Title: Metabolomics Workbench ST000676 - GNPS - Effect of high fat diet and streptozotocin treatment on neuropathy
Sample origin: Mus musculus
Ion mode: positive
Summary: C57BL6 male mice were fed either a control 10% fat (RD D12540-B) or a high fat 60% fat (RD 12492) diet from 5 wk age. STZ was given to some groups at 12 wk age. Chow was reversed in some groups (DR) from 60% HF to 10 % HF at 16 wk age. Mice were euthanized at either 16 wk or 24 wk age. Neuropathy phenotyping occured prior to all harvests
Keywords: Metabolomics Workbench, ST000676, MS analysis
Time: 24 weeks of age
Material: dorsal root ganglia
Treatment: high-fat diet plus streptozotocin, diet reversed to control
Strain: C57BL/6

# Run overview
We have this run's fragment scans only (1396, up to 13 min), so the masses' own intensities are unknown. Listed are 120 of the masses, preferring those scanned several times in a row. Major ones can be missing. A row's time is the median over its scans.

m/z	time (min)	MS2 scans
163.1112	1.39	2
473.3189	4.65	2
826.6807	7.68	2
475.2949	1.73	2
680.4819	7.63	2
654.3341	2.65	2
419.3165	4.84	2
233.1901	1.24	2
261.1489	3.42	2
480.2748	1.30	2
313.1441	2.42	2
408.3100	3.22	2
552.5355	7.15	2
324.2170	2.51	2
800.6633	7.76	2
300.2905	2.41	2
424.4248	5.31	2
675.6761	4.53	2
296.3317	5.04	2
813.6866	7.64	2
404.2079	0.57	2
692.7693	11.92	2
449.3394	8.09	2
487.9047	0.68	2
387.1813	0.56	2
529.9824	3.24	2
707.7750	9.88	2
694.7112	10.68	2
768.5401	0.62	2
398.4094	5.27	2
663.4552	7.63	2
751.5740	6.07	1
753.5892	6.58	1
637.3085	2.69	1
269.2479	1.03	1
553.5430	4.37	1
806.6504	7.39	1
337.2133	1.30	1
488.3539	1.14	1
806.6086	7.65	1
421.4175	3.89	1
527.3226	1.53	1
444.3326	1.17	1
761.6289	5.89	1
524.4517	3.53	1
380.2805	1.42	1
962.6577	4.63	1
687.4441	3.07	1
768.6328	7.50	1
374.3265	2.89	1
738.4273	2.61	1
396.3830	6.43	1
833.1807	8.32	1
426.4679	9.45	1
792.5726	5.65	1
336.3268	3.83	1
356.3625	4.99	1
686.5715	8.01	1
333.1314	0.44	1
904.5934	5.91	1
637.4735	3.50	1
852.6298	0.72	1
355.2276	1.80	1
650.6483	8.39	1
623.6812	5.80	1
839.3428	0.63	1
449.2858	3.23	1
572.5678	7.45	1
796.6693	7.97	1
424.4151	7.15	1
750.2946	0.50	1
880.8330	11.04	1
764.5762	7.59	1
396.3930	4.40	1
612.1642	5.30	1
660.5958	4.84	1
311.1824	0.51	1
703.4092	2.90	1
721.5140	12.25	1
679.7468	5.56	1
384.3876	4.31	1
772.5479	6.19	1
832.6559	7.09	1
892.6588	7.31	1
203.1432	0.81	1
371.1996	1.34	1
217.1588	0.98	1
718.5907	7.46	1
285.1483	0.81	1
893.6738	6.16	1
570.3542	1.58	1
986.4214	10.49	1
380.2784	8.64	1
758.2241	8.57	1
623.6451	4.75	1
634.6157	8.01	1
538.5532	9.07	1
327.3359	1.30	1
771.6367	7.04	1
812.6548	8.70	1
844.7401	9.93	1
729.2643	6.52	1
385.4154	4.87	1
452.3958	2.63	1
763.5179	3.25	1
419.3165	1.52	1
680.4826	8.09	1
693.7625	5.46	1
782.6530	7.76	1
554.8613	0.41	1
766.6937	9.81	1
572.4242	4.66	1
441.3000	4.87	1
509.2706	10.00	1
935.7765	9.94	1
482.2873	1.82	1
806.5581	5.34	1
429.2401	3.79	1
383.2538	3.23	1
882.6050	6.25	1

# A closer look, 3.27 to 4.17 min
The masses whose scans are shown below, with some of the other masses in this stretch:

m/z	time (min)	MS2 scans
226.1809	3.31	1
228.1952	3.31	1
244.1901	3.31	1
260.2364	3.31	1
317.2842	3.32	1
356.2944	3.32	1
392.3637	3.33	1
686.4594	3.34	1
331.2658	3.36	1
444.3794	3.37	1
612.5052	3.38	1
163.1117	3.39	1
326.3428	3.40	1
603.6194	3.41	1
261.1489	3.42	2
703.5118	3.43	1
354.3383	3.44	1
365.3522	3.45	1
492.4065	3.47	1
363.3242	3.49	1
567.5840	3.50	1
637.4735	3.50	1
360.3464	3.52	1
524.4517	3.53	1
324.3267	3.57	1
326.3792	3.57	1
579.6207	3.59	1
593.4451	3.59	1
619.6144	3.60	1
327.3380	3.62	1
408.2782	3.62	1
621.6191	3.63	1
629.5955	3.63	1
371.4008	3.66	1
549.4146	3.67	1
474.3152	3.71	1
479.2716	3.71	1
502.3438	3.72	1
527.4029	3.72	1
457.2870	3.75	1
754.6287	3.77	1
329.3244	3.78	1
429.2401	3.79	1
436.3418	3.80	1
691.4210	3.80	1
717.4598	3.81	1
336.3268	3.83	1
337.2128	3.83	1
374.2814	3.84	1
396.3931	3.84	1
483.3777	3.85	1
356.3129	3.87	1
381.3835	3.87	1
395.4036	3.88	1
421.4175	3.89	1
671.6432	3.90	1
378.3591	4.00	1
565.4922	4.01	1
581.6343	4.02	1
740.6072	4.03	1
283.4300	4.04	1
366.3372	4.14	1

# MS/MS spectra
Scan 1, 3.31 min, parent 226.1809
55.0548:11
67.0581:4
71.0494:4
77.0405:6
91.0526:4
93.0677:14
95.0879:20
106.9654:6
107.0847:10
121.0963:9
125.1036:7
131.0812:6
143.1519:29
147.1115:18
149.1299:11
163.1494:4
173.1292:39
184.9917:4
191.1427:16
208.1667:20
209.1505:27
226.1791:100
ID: Composition C13H24NO2+; not identified further. This scan alone may not settle the call.

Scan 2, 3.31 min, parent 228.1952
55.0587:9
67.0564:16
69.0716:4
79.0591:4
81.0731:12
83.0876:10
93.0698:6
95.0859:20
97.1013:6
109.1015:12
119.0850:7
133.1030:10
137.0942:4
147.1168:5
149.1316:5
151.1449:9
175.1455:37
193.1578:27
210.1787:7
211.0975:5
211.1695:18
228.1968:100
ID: Composition C13H26NO2+; not identified further.

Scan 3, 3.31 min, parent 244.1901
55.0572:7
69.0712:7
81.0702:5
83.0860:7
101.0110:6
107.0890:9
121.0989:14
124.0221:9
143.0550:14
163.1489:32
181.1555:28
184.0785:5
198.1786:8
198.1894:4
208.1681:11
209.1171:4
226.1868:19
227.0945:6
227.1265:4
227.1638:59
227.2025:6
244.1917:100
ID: Composition C13H26NO3+; not identified further. This scan alone may not settle the call.

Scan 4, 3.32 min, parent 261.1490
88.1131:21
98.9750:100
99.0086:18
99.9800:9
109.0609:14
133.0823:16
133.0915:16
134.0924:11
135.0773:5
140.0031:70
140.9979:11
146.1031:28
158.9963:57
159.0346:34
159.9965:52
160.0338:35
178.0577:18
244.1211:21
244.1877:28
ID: Losses from the precursor: NH3 to 244.1211. Low-mass fragments fit 99.0086 C4H3O3+, 88.1131 C5H14N+.

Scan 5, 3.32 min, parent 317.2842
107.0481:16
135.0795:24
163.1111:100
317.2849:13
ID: Tentative composition C22H37O+. Confidence 0.75.
Peaks: 107.0481 C7H7O+ | 135.0795 C9H11O+ | 163.1111 C11H15O+ | 317.2849 precursor

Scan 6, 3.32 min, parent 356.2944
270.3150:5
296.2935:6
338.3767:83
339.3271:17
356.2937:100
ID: Composition C22H39NNaO+; not identified further. This ion alone may not settle the call.

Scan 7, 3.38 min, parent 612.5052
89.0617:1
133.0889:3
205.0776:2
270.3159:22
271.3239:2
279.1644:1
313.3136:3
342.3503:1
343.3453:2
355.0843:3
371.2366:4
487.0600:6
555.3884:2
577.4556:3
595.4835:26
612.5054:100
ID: Tentative composition C32H70NO9+. This scan alone may not settle the call.

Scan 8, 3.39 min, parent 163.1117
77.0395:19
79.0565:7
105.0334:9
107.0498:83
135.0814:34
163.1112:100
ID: Composition C11H15O+; not identified further. Confidence 0.91.
Peaks: 77.0395 C6H5+ | 105.0334 C7H5O+ | 107.0498 C7H7O+ | 135.0814 C9H11O+ | 163.1112 precursor

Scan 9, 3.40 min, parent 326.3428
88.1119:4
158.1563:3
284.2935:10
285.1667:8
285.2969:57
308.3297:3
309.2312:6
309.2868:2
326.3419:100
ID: Composition C21H44NO+; not identified further.

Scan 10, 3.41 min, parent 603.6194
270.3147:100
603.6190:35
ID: Tentative composition C40H79N2O+. This ion alone may not settle the call. Confidence 0.59.
Peaks: 270.3147 C18H40N+ | 603.6190 precursor

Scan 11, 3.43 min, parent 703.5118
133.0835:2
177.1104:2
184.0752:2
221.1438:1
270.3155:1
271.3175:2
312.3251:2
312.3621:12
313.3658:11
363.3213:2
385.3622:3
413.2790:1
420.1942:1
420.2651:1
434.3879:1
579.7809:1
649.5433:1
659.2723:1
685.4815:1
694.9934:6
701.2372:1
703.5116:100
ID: Tentative composition C40H72NaO8+. This ion alone may not settle the call.

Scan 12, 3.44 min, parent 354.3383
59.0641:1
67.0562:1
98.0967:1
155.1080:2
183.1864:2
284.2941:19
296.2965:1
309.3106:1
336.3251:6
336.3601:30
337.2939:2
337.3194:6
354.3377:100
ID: Composition C22H44NO2+; not identified further. This scan alone may not settle the call.

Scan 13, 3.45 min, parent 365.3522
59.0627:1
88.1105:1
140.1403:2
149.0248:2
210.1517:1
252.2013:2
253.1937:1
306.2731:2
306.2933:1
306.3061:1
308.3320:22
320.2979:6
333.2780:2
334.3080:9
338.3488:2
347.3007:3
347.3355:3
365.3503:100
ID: Composition C23H45N2O+; not identified further. This scan alone may not settle the call.

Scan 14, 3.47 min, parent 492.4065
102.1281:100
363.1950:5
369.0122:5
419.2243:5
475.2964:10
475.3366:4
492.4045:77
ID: Tentative composition C30H54NO4+. This scan alone may not settle the call. Confidence 0.68.
Peaks: 102.1281 C6H16N+ | 492.4045 precursor

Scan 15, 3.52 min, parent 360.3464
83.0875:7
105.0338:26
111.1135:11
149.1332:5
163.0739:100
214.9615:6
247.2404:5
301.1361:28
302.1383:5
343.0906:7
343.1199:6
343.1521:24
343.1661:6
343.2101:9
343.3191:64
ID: Composition C21H46NO3+; not identified further. This scan alone may not settle the call.

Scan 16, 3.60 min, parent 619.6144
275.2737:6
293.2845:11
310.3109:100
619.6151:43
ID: Composition C40H79N2O2+; not identified further. Confidence 0.95.
Peaks: 275.2737 C20H35+ | 293.2845 C20H37O+ | 310.3109 C20H40NO+ | 619.6151 precursor

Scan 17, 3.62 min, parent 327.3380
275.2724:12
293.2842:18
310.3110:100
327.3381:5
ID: C20H43N2O+; most likely C20H42N2O as [M+H]+. No structure assigned. Confidence 0.87.
Peaks: 310.3110 C20H40NO+ | 327.3381 precursor

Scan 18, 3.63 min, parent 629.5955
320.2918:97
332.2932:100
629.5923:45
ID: Tentative composition C39H78N2NaO2+. This ion alone may not settle the call. Confidence 0.70.
Peaks: 320.2918 C19H39NNaO+ | 629.5923 precursor

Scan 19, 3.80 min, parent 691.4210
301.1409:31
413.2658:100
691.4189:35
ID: Composition C40H60NaO8+; not identified further. This scan alone may not settle the call. Confidence 0.93.
Peaks: 301.1409 C16H22NaO4+ | 691.4189 precursor

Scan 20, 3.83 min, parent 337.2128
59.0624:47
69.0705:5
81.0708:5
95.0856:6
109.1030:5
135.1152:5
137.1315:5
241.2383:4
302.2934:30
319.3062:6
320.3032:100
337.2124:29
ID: Low-mass fragments fit 95.0856 C7H11+, 69.0705 C5H9+.

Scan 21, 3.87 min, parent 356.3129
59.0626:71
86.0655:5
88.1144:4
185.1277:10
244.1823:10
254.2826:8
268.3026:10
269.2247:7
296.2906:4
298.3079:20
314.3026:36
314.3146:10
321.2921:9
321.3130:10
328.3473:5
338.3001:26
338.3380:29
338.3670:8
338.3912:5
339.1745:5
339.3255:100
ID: Losses from the precursor: H2O to 338.3001, C2H2O to 314.3026.

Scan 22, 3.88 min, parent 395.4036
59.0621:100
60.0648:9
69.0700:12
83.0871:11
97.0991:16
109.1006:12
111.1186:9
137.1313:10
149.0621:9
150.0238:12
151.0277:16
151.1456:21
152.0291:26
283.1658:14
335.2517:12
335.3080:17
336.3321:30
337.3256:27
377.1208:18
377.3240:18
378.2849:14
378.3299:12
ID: Low-mass fragments fit 109.1006 C8H13+, 69.0700 C5H9+.

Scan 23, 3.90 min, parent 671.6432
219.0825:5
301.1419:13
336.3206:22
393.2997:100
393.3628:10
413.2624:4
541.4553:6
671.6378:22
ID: Tentative composition C44H83N2O2+. This scan alone may not settle the call. Some main peaks are unassigned, so the spectrum may be mixed.

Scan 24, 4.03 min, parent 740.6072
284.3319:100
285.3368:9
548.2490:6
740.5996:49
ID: Tentative formulas, best first: C43H82NO8+ 0.28.

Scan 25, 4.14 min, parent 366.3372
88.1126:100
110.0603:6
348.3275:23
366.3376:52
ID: Composition C23H44NO2+; not identified further. Confidence 0.99.
Peaks: 88.1126 C5H14N+ | 110.0603 C6H8NO+ | 348.3275 C23H42NO+ | 366.3376 precursor
Structure candidates for C23H43NO2 [M+H]+, most likely first: N-pentyl-11-[(2S,3R)-3-pentyloxiran-2-yl]undec-9-enamide, CCCCCNC(=O)CCCCCCCC=CCC1OC1CCCCC (0.25) | something else (0.75)

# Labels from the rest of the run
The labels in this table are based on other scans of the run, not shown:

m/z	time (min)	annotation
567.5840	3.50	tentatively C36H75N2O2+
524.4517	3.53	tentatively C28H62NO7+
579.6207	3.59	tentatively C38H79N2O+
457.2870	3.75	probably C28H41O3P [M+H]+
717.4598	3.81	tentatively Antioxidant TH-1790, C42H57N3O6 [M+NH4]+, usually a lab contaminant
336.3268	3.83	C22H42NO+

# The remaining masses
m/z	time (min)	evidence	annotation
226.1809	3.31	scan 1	probably C13H24NO2+
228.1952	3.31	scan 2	probably C13H26NO2+
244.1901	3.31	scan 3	probably C13H26NO3+
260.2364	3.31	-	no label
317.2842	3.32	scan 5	tentatively C22H37O+
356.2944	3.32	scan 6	probably C22H39NNaO+
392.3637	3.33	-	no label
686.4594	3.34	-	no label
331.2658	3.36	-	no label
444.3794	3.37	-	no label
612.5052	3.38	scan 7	tentatively C32H70NO9+
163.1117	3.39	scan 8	C11H15O+
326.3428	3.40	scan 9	probably C21H44NO+
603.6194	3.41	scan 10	tentatively C40H79N2O+
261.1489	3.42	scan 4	no label
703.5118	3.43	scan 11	tentatively C40H72NaO8+
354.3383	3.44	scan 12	probably C22H44NO2+
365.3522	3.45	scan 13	probably C23H45N2O+
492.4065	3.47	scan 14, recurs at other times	tentatively C30H54NO4+ (perhaps background, or a peak's tail)
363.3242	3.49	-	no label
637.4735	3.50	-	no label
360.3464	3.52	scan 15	probably C21H46NO3+
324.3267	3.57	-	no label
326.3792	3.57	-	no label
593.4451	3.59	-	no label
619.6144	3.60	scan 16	C40H79N2O2+
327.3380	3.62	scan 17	probably C20H42N2O [M+H]+
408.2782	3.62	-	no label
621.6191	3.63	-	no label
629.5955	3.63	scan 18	tentatively C39H78N2NaO2+
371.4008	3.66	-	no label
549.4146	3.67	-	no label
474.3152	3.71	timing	probably [M+NH4]+ of the molecule that gives 457.2870 (C28H41O3P)
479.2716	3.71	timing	probably [M+Na]+ of the molecule that gives 457.2870 (C28H41O3P)
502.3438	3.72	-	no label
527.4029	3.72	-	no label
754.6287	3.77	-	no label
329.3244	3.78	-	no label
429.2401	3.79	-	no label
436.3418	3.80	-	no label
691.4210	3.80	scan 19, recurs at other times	probably C40H60NaO8+ (perhaps background, or a peak's tail)
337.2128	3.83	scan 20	no label
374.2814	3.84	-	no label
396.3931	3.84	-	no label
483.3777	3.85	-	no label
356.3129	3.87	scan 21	no label
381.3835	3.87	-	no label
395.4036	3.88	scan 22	no label
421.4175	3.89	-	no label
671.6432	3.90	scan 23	tentatively C44H83N2O2+ (the spectrum may be mixed)
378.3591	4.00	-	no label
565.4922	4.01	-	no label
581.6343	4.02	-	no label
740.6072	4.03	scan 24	no label
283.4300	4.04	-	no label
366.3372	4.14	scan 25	C23H44NO2+

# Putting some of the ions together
- At 3.75 min, 3 masses probably come from one molecule, C28H41O3P: 457.2870 [M+H]+, 479.2716 [M+Na]+ and 474.3152 [M+NH4]+.